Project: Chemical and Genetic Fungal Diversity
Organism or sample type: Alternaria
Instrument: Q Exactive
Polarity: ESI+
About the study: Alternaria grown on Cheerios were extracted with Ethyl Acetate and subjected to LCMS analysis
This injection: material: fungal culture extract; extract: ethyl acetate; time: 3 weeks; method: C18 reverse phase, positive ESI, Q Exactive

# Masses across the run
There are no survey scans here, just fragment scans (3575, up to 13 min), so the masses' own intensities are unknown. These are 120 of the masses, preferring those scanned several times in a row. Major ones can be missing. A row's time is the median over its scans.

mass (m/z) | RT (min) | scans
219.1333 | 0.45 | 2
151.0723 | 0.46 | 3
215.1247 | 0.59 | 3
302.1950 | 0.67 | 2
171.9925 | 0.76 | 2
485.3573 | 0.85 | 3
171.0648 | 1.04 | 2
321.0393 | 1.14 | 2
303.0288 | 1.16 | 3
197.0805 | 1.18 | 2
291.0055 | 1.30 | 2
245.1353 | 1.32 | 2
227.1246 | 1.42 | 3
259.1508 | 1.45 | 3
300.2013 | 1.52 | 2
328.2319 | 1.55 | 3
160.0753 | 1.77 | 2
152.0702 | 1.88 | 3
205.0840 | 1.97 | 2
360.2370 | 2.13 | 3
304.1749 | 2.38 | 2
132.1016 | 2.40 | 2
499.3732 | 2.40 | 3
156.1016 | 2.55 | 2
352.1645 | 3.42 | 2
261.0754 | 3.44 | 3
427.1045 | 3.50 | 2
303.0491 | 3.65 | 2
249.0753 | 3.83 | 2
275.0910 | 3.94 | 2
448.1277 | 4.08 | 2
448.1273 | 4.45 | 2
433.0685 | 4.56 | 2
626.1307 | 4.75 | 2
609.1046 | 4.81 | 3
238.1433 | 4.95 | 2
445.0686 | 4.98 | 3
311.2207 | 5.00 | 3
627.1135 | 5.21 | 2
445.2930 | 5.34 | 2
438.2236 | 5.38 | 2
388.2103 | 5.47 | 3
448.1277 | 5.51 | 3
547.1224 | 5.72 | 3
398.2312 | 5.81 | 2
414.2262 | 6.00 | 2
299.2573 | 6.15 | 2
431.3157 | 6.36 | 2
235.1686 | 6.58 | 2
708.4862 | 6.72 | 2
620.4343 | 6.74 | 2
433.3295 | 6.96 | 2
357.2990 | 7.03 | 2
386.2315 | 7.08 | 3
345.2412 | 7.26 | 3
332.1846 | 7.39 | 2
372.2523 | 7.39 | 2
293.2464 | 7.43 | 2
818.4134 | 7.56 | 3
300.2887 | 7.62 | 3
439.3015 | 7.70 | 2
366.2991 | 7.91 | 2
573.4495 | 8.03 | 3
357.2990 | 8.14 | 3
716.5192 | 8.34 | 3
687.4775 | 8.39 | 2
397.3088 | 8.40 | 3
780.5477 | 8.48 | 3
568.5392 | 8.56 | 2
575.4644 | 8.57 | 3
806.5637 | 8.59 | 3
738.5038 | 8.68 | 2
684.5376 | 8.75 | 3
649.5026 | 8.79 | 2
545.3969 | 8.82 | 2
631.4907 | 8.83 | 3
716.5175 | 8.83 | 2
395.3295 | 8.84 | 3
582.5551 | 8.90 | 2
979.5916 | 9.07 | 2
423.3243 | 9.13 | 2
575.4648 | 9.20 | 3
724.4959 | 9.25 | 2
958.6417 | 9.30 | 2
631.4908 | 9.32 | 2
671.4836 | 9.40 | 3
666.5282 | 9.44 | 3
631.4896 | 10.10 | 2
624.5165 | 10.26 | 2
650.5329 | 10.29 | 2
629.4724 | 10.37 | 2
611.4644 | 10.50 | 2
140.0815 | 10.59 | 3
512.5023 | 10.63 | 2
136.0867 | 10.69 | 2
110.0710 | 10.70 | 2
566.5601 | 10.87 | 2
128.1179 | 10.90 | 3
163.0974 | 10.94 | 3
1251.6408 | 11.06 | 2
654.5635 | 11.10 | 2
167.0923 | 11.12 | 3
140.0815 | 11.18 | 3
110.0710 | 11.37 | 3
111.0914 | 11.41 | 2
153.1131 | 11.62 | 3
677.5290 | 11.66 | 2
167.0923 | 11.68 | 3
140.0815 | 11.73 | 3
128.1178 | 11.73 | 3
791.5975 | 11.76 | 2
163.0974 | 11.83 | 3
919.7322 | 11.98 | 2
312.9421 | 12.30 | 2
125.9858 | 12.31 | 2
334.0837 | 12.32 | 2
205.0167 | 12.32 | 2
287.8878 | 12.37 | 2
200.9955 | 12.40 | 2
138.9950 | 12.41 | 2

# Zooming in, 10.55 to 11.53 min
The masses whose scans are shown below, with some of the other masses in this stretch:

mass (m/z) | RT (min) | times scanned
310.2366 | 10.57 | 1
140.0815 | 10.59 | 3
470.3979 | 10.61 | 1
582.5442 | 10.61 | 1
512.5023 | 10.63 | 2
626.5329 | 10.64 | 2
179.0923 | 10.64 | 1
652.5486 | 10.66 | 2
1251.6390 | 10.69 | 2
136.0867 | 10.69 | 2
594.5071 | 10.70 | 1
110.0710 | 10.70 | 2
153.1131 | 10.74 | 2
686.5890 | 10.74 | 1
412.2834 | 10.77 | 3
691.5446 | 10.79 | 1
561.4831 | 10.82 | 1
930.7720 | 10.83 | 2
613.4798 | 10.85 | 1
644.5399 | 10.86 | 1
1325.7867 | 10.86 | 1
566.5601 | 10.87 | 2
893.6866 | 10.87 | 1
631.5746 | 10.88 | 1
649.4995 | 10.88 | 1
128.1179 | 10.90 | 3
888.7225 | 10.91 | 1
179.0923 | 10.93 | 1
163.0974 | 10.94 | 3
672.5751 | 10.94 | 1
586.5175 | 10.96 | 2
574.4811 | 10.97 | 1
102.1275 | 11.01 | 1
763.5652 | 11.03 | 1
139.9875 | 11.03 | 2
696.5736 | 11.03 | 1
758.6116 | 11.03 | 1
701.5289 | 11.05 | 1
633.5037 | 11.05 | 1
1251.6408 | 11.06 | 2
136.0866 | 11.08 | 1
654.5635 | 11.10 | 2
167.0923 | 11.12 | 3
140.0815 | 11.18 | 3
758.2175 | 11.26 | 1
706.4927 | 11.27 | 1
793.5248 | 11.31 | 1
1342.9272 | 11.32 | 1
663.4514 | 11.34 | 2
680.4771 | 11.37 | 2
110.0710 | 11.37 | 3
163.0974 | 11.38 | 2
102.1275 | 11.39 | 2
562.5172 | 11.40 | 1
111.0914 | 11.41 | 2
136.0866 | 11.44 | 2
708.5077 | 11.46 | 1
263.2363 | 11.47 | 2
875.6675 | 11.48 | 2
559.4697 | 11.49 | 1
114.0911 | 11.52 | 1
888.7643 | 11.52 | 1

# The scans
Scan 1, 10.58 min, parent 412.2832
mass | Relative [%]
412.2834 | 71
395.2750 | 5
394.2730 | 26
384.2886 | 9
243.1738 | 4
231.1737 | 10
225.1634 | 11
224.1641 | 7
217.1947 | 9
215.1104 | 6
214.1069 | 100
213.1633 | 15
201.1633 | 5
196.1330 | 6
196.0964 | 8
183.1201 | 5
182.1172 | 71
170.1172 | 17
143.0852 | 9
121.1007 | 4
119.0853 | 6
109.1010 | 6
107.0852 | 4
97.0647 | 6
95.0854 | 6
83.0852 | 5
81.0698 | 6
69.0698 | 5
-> Composition C26H38NO3+; not identified further. Confidence 0.99. Class: Prenol lipids.
Assigned peaks:
69.0698 = C5H9+
81.0698 = C6H9+
83.0852 = C6H11+
95.0854 = C7H11+
97.0647 = C6H9O+
109.1010 = C8H13+
119.0853 = C9H11+
143.0852 = C11H11+
170.1172 = C9H16NO2+
182.1172 = C10H16NO2+
196.0964 = C10H14NO3+
196.1330 = C11H18NO2+
201.1633 = C15H21+
213.1633 = C16H21+
217.1947 = C16H25+
224.1641 = C13H22NO2+
225.1634 = C17H21+
231.1737 = C16H23O+
384.2886 = C25H38NO2+ (loss of CO)
394.2730 = C26H36NO2+ (loss of H2O)
412.2834 = C26H38NO3+ precursor

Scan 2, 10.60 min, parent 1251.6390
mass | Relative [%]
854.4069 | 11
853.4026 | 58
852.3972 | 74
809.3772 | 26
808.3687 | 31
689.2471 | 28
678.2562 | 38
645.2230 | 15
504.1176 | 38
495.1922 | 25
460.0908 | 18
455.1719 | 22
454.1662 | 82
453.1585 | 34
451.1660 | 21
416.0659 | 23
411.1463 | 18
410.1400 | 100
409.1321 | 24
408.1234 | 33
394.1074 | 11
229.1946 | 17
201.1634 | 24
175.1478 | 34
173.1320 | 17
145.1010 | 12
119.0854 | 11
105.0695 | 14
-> Small ions: 173.1320 C13H17+, 145.1010 C11H13+, 119.0854 C9H11+, 105.0695 C8H9+. No formula scored well. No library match.

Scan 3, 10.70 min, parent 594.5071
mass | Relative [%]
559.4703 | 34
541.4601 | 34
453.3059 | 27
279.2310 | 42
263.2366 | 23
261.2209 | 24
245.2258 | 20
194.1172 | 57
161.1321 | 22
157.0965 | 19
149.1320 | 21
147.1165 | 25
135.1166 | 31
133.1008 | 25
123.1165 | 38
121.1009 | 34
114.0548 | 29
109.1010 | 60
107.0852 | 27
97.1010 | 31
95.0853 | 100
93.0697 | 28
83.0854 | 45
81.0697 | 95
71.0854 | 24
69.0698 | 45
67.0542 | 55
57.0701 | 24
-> Best ion formula, uncertain: C36H68NO5+. Confidence 0.88.
Assigned peaks:
57.0701 = C4H9+
67.0542 = C5H7+
69.0698 = C5H9+
71.0854 = C5H11+
81.0697 = C6H9+
83.0854 = C6H11+
93.0697 = C7H9+
95.0853 = C7H11+
97.1010 = C7H13+
107.0852 = C8H11+
109.1010 = C8H13+
123.1165 = C9H15+
133.1008 = C10H13+
135.1166 = C10H15+
147.1165 = C11H15+
149.1320 = C11H17+
161.1321 = C12H17+
194.1172 = C11H16NO2+
245.2258 = C18H29+
261.2209 = C18H29O+
263.2366 = C18H31O+
279.2310 = C18H31O2+
541.4601 = C36H61O3+ (loss of 2 H2O + NH3)
559.4703 = C36H63O4+ (loss of H2O + NH3)

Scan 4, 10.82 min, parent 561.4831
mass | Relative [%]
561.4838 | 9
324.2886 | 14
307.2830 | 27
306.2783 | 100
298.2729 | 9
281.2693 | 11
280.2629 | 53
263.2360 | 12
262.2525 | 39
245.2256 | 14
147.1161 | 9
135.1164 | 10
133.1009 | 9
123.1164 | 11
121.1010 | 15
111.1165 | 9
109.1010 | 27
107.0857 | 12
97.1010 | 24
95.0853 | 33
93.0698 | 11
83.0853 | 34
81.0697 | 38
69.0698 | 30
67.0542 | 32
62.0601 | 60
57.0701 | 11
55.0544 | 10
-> Small ions: 147.1161 C11H15+, 135.1164 C10H15+, 133.1009 C10H13+, 123.1164 C9H15+, 111.1165 C8H15+, 109.1010 C8H13+, 107.0857 C8H11+, 97.1010 C7H13+, 95.0853 C7H11+, 93.0698 C7H9+, 83.0853 C6H11+, 81.0697 C6H9+, 69.0698 C5H9+, 67.0542 C5H7+, 62.0601 C2H8NO+, 57.0701 C4H9+, 55.0544 C4H7+. Formula candidates: C31H65N2O6+, score 0.22. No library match.

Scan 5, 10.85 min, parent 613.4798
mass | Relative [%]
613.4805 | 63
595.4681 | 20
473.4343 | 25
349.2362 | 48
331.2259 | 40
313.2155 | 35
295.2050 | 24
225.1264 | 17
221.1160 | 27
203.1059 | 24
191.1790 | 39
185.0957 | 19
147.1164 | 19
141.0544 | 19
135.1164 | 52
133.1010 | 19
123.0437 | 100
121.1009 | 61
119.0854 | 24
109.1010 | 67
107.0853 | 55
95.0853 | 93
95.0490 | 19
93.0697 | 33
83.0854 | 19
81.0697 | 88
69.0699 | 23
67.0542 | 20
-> Best ion formula, uncertain: C37H66NaO5+. This ion alone may not settle the call. Confidence 0.76.
Assigned peaks:
67.0542 = C5H7+
69.0699 = C5H9+
81.0697 = C6H9+
83.0854 = C6H11+
93.0697 = C7H9+
95.0490 = C6H7O+
95.0853 = C7H11+
107.0853 = C8H11+
109.1010 = C8H13+
119.0854 = C9H11+
123.0437 = C7H7O2+
133.1010 = C10H13+
135.1164 = C10H15+
141.0544 = C7H9O3+
147.1164 = C11H15+
185.0957 = C13H13O+
191.1790 = C14H23+
203.1059 = C13H15O2+
221.1160 = C13H17O3+
225.1264 = C16H17O+
295.2050 = C21H27O+
313.2155 = C21H29O2+
331.2259 = C21H31O3+
349.2362 = C21H33O4+
473.4343 = C32H57O2+
595.4681 = C37H64NaO4+ (loss of H2O)
613.4805 = C37H66NaO5+ precursor

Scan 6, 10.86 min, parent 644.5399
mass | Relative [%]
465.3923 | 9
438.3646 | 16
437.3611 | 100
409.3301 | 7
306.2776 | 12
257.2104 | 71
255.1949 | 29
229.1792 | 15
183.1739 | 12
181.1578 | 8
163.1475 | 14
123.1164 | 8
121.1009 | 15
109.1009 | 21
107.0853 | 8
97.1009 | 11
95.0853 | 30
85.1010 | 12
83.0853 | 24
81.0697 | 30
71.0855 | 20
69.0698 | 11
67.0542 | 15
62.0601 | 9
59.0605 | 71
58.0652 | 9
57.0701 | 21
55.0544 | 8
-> Small ions: 163.1475 C12H19+, 123.1164 C9H15+, 109.1009 C8H13+, 107.0853 C8H11+, 97.1009 C7H13+, 95.0853 C7H11+, 85.1010 C6H13+, 83.0853 C6H11+, 81.0697 C6H9+, 71.0855 C5H11+, 69.0698 C5H9+, 67.0542 C5H7+, 62.0601 C2H8NO+, 59.0605 C2H7N2+, 58.0652 C3H8N+, 57.0701 C4H9+, 55.0544 C4H7+. No formula scored well. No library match.

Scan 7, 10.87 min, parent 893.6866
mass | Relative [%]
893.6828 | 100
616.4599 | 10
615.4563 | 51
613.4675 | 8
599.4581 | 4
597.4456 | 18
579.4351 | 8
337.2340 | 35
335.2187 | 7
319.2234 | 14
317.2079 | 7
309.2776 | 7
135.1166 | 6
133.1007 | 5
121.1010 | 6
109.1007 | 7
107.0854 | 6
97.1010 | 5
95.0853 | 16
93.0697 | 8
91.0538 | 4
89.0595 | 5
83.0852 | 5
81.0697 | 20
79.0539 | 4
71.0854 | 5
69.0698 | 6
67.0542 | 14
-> Small ions: 135.1166 C10H15+, 133.1007 C10H13+, 109.1007 C8H13+, 107.0854 C8H11+, 97.1010 C7H13+, 95.0853 C7H11+, 93.0697 C7H9+, 91.0538 C7H7+, 89.0595 C4H9O2+, 83.0852 C6H11+, 81.0697 C6H9+, 79.0539 C6H7+, 71.0854 C5H11+, 69.0698 C5H9+, 67.0542 C5H7+. No formula scored well. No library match.

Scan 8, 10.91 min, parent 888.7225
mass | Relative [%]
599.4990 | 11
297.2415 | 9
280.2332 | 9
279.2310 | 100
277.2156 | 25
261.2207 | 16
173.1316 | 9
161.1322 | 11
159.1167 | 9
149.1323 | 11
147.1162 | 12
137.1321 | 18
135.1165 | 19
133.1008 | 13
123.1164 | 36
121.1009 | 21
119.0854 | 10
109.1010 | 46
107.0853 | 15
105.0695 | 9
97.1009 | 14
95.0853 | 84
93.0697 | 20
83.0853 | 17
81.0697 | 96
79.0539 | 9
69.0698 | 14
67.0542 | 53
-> Small ions: 173.1316 C13H17+, 161.1322 C12H17+, 159.1167 C12H15+, 149.1323 C11H17+, 147.1162 C11H15+, 137.1321 C10H17+, 135.1165 C10H15+, 133.1008 C10H13+, 123.1164 C9H15+, 119.0854 C9H11+, 109.1010 C8H13+, 107.0853 C8H11+, 105.0695 C8H9+, 97.1009 C7H13+, 95.0853 C7H11+, 93.0697 C7H9+, 83.0853 C6H11+, 81.0697 C6H9+, 79.0539 C6H7+, 69.0698 C5H9+, 67.0542 C5H7+. No formula scored well. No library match.

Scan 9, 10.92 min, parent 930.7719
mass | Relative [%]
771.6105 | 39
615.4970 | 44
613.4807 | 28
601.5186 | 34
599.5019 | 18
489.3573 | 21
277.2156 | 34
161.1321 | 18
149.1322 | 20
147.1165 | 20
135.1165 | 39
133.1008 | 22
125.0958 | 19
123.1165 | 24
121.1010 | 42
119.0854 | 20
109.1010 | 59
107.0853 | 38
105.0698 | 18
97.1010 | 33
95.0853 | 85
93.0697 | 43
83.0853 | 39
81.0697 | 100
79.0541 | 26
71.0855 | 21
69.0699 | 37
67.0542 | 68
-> Likely formula C57H100O8 ([M+NH4]+, ion C57H104NO8+). Confidence 0.88.
Assigned peaks:
67.0542 = C5H7+
69.0699 = C5H9+
71.0855 = C5H11+
79.0541 = C6H7+
81.0697 = C6H9+
83.0853 = C6H11+
93.0697 = C7H9+
95.0853 = C7H11+
97.1010 = C7H13+
105.0698 = C8H9+
107.0853 = C8H11+
109.1010 = C8H13+
119.0854 = C9H11+
123.1165 = C9H15+
125.0958 = C8H13O+
133.1008 = C10H13+
135.1165 = C10H15+
147.1165 = C11H15+
149.1322 = C11H17+
161.1321 = C12H17+
277.2156 = C18H29O2+
489.3573 = C30H49O5+
599.5019 = C39H67O4+
601.5186 = C39H69O4+
613.4807 = C39H65O5+
615.4970 = C39H67O5+
771.6105 = C48H83O7+

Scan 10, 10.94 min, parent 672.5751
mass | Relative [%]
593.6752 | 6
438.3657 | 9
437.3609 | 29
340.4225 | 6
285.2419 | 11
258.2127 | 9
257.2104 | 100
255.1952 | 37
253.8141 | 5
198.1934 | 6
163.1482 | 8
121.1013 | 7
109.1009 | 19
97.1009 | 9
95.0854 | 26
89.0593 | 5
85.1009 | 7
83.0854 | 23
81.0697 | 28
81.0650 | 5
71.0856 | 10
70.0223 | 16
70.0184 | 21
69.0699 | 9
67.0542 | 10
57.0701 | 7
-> Best ion formula, uncertain: C39H78NO7+. Confidence 0.61.
Assigned peaks:
57.0701 = C4H9+
67.0542 = C5H7+
69.0699 = C5H9+
71.0856 = C5H11+
81.0697 = C6H9+
83.0854 = C6H11+
85.1009 = C6H13+
95.0854 = C7H11+
97.1009 = C7H13+
109.1009 = C8H13+
163.1482 = C12H19+
255.1952 = C15H27O3+
257.2104 = C15H29O3+
285.2419 = C17H33O3+

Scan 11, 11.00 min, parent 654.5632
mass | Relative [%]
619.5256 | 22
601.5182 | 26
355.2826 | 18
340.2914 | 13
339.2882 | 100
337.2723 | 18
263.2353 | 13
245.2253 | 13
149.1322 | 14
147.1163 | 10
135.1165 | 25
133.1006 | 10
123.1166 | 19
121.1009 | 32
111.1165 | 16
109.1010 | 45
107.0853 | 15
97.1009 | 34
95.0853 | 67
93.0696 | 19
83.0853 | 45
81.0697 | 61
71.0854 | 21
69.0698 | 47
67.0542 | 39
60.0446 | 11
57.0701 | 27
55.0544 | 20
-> Best ion formula, uncertain: C39H76NO6+.
Assigned peaks:
55.0544 = C4H7+
57.0701 = C4H9+
67.0542 = C5H7+
69.0698 = C5H9+
71.0854 = C5H11+
81.0697 = C6H9+
83.0853 = C6H11+
93.0696 = C7H9+
95.0853 = C7H11+
97.1009 = C7H13+
107.0853 = C8H11+
109.1010 = C8H13+
111.1165 = C8H15+
123.1166 = C9H15+
133.1006 = C10H13+
135.1165 = C10H15+
147.1163 = C11H15+
149.1322 = C11H17+
245.2253 = C18H29+
337.2723 = C21H37O3+
339.2882 = C21H39O3+
355.2826 = C21H39O4+
601.5182 = C39H69O4+ (loss of 2 H2O + NH3)

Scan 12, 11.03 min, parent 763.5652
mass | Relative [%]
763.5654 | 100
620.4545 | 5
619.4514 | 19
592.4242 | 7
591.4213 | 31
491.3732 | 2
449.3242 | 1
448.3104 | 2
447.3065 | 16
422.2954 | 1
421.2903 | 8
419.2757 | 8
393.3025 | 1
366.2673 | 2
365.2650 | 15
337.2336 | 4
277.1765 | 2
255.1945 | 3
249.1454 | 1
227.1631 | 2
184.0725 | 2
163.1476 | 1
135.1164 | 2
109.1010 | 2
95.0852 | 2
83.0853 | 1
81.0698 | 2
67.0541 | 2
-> Small ions: 135.1164 C10H15+, 109.1010 C8H13+, 95.0852 C7H11+, 81.0698 C6H9+, 67.0541 C5H7+. No formula scored well. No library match.

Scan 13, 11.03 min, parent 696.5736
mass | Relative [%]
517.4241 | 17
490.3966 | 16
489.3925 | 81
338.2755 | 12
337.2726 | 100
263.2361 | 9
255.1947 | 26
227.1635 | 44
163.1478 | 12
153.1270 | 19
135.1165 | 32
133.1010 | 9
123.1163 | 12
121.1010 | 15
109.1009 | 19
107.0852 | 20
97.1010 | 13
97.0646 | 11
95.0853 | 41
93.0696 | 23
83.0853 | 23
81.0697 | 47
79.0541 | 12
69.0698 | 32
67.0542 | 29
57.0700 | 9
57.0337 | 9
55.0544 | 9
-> Small ions: 163.1478 C12H19+, 153.1270 C10H17O+, 135.1165 C10H15+, 133.1010 C10H13+, 123.1163 C9H15+, 109.1009 C8H13+, 107.0852 C8H11+, 97.1010 C7H13+, 97.0646 C6H9O+, 95.0853 C7H11+, 93.0696 C7H9+, 83.0853 C6H11+, 81.0697 C6H9+, 79.0541 C6H7+, 69.0698 C5H9+, 67.0542 C5H7+, 57.0700 C4H9+, 57.0337 C3H5O+, 55.0544 C4H7+. No formula scored well. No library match.

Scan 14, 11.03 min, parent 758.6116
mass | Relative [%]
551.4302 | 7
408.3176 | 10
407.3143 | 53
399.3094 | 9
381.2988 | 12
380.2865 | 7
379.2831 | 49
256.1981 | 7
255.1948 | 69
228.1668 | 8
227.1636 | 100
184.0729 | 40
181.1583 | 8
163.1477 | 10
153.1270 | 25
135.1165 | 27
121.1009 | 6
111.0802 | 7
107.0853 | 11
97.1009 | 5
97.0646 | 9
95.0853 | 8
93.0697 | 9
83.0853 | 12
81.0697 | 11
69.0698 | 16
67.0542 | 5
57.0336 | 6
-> Formula candidates: C43H84NO9+, score 0.89. Top candidate: [M+H]+ of C43H83NO9. If C43H84NO9+: fragment formulas: 407.3143 C25H43O4+, 399.3094 C23H43O5+, 381.2988 C23H41O4+, 379.2831 C23H39O4+, 255.1948 C15H27O3+, 227.1636 C13H23O3+, 181.1583 C12H21O+, 163.1477 C12H19+, 153.1270 C10H17O+, 135.1165 C10H15+, 111.0802 C7H11O+, 107.0853 C8H11+, 97.1009 C7H13+, 97.0646 C6H9O+, 95.0853 C7H11+, 93.0697 C7H9+, 83.0853 C6H11+, 81.0697 C6H9+, 69.0698 C5H9+, 67.0542 C5H7+, 57.0336 C3H5O+. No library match.

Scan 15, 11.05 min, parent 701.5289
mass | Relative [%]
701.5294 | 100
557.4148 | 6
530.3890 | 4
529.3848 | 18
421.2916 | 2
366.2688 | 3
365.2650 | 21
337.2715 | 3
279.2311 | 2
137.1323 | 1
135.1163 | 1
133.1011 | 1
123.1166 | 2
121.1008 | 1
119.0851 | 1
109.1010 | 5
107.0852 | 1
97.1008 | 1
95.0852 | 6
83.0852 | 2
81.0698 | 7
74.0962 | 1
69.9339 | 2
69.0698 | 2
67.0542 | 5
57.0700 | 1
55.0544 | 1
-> Small ions: 137.1323 C10H17+, 135.1163 C10H15+, 123.1166 C9H15+, 109.1010 C8H13+, 95.0852 C7H11+, 83.0852 C6H11+, 81.0698 C6H9+, 74.0962 C4H12N+, 69.0698 C5H9+, 67.0542 C5H7+. No formula scored well. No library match.

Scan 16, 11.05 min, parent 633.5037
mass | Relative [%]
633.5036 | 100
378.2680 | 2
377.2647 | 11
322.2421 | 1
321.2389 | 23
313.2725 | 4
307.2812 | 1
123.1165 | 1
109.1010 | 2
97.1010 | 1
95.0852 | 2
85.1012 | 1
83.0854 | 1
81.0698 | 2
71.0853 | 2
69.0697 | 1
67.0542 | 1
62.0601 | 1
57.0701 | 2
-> Best ion formula, uncertain: C37H70NaO6+. Confidence 0.51.
Assigned peaks:
57.0701 = C4H9+
67.0542 = C5H7+
69.0697 = C5H9+
71.0853 = C5H11+
81.0698 = C6H9+
83.0854 = C6H11+
85.1012 = C6H13+
95.0852 = C7H11+
109.1010 = C8H13+
123.1165 = C9H15+
313.2725 = C19H37O3+
321.2389 = C18H34NaO3+
377.2647 = C21H38NaO4+
633.5036 = C37H70NaO6+ precursor

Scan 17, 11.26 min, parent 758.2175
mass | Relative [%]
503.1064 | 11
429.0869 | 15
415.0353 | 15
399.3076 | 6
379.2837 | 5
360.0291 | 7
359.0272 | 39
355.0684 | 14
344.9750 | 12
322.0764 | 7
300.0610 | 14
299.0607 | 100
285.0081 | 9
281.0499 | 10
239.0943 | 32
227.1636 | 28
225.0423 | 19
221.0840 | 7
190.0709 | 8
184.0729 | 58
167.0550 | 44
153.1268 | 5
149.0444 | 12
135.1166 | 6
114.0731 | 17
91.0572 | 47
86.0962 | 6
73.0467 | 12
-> Likely siloxane background ion. Confidence 0.95.

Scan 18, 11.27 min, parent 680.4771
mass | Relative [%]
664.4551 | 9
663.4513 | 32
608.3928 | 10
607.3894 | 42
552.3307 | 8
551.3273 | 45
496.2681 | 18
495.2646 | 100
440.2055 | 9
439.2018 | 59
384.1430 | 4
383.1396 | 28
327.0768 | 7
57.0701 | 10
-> Likely Tris(2,4-di-tert-butylphenyl)phosphate, CC(C)(C)c1ccc(OP(=O)(Oc2ccc(C(C)(C)C)cc2C(C)(C)C)Oc2ccc(C(C)(C)C)cc2C(C)(C)C)c(C(C)(C)C)c1 (C42H63O4P, [M+NH4]+). Confidence 0.86. Class: Organic phosphoric acids and derivatives.
Structure candidates for C42H63O4P [M+NH4]+, most likely first:
Tris(2,4-di-tert-butylphenyl)phosphate, CC(C)(C)c1ccc(OP(=O)(Oc2ccc(C(C)(C)C)cc2C(C)(C)C)Oc2ccc(C(C)(C)C)cc2C(C)(C)C)c(C(C)(C)C)c1, p=86%
none of these, p=14%
Assigned peaks:
57.0701 = C4H9+ from *C(C)(C)C
327.0768 = C18H16O4P+
383.1396 = C22H24O4P+
439.2018 = C26H32O4P+
495.2646 = C30H40O4P+
551.3273 = C34H48O4P+
607.3894 = C38H56O4P+ (loss of C4H11N)
663.4513 = C42H64O4P+ (loss of NH3)

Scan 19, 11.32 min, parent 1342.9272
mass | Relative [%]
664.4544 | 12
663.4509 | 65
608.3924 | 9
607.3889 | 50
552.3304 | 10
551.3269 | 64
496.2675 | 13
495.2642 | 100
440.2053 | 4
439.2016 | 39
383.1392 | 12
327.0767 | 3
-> Best ion formula, uncertain: C84H130NO8P2+. This ion alone may not settle the call. Some main peaks are unassigned, so the spectrum may be mixed.

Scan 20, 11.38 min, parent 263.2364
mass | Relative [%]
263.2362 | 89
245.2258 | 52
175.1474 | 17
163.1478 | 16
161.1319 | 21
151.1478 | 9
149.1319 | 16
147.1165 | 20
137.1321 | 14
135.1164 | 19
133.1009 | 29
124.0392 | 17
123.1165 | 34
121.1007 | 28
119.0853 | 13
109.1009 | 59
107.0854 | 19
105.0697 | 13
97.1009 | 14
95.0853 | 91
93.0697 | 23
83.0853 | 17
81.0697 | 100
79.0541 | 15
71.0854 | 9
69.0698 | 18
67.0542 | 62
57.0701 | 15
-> Composition C18H31O+; not identified further. Confidence 1.00. Class: Fatty Acyls.
Assigned peaks:
57.0701 = C4H9+
67.0542 = C5H7+
69.0698 = C5H9+
71.0854 = C5H11+
79.0541 = C6H7+
81.0697 = C6H9+
83.0853 = C6H11+
93.0697 = C7H9+
95.0853 = C7H11+
97.1009 = C7H13+
105.0697 = C8H9+
107.0854 = C8H11+
109.1009 = C8H13+
119.0853 = C9H11+
123.1165 = C9H15+
133.1009 = C10H13+
135.1164 = C10H15+
137.1321 = C10H17+
147.1165 = C11H15+
149.1319 = C11H17+
151.1478 = C11H19+
161.1319 = C12H17+
163.1478 = C12H19+
175.1474 = C13H19+ (loss of C5H12O)
245.2258 = C18H29+ (loss of H2O)
263.2362 = C18H31O+ precursor

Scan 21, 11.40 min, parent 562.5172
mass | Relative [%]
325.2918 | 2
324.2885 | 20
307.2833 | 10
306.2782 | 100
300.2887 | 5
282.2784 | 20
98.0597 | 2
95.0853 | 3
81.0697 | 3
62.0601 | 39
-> Likely formula C36H67NO3 ([M+H]+, ion C36H68NO3+). Confidence 0.78. Class: Fatty Acyls.
Structure candidates for C36H67NO3 [M+H]+, most likely first:
CCCCCC=CCC=CCCCCCCCC(=O)NCCOC(=O)CCCCCCCCCCCCCCC (in silico), p=15%
N-hexadecanoyl-N-(2-hydroxyethyl)octadeca-9,12-dienamide, CCCCCC=CCC=CCCCCCCCC(=O)N(CCO)C(=O)CCCCCCCCCCCCCCC, p=7%
2-(hexadecanoylamino)ethyl (9Z,12Z)-octadeca-9,12-dienoate, CCCCCC=CCC=CCCCCCCCC(=O)OCCNC(=O)CCCCCCCCCCCCCCC, p=6%
none of these, p=72%
Assigned peaks:
62.0601 = C2H8NO+
282.2784 = C18H36NO+
300.2887 = C18H38NO2+
306.2782 = C20H36NO+
324.2885 = C20H38NO2+

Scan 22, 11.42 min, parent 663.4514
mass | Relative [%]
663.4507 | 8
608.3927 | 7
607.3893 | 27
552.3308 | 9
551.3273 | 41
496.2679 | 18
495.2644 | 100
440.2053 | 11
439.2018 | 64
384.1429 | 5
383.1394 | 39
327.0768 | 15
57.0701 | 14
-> Elutes with scan 18, and the two masses fit one molecule, C42H63O4P, as [M+NH4]+ there and [M+H]+ here. Putatively Tris(2,4-di-tert-butylphenyl)phosphate (C42H63O4P, [M+H]+): CC(C)(C)c1ccc(OP(=O)(Oc2ccc(C(C)(C)C)cc2C(C)(C)C)Oc2ccc(C(C)(C)C)cc2C(C)(C)C)c(C(C)(C)C)c1. Class: Organic acids and derivatives / Organic phosphoric acids and derivatives.
Assigned peaks:
327.0768 = C18H16O4P+
383.1394 = C22H24O4P+
439.2018 = C26H32O4P+
495.2644 = C30H40O4P+
551.3273 = C34H48O4P+
607.3893 = C38H56O4P+ (loss of C4H8)
663.4507 = C42H64O4P+ precursor

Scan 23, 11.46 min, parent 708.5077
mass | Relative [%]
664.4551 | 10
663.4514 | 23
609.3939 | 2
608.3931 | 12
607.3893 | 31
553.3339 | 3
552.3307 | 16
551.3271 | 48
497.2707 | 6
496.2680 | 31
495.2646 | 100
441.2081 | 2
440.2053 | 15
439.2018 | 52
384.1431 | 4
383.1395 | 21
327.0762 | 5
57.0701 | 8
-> Neutral losses: C2H7N to 663.4514. Small ions: 57.0701 C4H9+. Formula candidates: C46H66N3O3+, score 0.17. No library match.

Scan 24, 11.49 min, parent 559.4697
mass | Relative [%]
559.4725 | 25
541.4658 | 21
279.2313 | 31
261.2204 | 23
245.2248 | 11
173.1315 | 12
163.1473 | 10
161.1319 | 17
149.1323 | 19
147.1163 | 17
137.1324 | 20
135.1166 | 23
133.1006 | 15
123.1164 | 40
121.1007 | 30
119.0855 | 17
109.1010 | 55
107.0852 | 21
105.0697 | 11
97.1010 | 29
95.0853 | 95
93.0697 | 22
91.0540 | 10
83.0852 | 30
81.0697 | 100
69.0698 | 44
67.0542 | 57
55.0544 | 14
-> Best ion formula, uncertain: C36H63O4+. Confidence 0.82.
Assigned peaks:
55.0544 = C4H7+
67.0542 = C5H7+
69.0698 = C5H9+
81.0697 = C6H9+
83.0852 = C6H11+
91.0540 = C7H7+
93.0697 = C7H9+
95.0853 = C7H11+
97.1010 = C7H13+
105.0697 = C8H9+
107.0852 = C8H11+
109.1010 = C8H13+
119.0855 = C9H11+
123.1164 = C9H15+
133.1006 = C10H13+
135.1166 = C10H15+
137.1324 = C10H17+
147.1163 = C11H15+
149.1323 = C11H17+
161.1319 = C12H17+
163.1473 = C12H19+
173.1315 = C13H17+
245.2248 = C18H29+
261.2204 = C18H29O+
279.2313 = C18H31O2+
559.4725 = C36H63O4+ precursor

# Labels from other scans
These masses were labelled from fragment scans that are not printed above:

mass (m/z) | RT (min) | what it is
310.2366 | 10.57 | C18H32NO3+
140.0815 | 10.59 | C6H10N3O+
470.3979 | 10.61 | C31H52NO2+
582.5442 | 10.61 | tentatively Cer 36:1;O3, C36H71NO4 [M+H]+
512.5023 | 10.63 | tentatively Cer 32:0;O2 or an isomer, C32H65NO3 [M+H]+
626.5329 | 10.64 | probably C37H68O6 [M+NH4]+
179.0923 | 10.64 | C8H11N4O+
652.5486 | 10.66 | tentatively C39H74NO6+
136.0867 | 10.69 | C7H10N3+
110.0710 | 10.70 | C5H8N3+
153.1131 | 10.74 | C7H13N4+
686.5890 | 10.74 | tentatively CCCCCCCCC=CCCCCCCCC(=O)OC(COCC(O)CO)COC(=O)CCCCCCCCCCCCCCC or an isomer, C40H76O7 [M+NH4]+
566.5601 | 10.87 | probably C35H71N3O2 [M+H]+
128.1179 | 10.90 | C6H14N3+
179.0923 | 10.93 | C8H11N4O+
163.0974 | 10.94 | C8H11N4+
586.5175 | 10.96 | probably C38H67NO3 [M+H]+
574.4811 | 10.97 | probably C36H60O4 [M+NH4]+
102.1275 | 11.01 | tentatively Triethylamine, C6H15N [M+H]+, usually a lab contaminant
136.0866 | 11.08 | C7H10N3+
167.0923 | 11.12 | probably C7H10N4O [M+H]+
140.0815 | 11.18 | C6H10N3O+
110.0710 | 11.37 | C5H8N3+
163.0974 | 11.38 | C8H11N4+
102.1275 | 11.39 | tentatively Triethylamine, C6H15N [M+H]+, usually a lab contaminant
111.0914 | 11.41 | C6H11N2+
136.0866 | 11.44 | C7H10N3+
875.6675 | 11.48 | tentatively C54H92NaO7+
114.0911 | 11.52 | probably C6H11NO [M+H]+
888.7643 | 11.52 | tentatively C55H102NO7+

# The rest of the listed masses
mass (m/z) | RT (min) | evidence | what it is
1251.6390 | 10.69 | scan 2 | unknown
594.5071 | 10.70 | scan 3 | tentatively C36H68NO5+
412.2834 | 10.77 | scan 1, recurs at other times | C26H38NO3+ (perhaps background, or a peak's tail)
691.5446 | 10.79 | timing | probably [M+Na]+ of the molecule that gives 686.5890 (C40H76O7)
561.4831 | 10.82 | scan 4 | unknown
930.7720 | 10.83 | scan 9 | probably C57H100O8 [M+NH4]+
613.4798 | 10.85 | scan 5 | tentatively C37H66NaO5+
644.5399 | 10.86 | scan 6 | unknown
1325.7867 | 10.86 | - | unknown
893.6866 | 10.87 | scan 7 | unknown
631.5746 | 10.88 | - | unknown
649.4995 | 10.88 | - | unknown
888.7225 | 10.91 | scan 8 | unknown
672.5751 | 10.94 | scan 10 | tentatively C39H78NO7+
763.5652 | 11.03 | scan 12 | unknown
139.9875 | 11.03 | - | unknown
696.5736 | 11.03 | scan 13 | unknown
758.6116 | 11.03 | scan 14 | unknown
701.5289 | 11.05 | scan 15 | unknown
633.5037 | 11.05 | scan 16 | tentatively C37H70NaO6+
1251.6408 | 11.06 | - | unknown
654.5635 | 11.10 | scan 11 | tentatively C39H76NO6+
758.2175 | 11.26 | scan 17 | probably a siloxane background ion
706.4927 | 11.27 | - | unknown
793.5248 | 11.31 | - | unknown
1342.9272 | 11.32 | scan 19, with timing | probably [2M+NH4]+ of the molecule that gives 663.4514 (putatively Tris(2,4-di-tert-butylphenyl)phosphate), usually a lab contaminant
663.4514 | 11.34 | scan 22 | putatively Tris(2,4-di-tert-butylphenyl)phosphate, C42H63O4P [M+H]+, usually a lab contaminant
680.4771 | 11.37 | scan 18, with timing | probably [M+NH4]+ of the molecule that gives 663.4514 (putatively Tris(2,4-di-tert-butylphenyl)phosphate), usually a lab contaminant
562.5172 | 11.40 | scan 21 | probably C36H67NO3 [M+H]+
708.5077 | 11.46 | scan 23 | unknown
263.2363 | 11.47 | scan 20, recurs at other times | C18H31O+ (perhaps background, or a peak's tail)
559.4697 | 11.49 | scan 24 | tentatively C36H63O4+

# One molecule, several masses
- At 10.74 min, 2 masses probably come from one molecule, tentatively CCCCCCCCC=CCCCCCCCC(=O)OC(COCC(O)CO)COC(=O)CCCCCCCCCCCCCCC or an isomer (C40H76O7): 686.5890 [M+NH4]+ and 691.5446 [M+Na]+.
- At 11.34 min, 3 masses probably come from one molecule, putatively Tris(2,4-di-tert-butylphenyl)phosphate (C42H63O4P), usually a lab contaminant: 663.4514 [M+H]+, 680.4771 [M+NH4]+ and 1342.9272 [2M+NH4]+.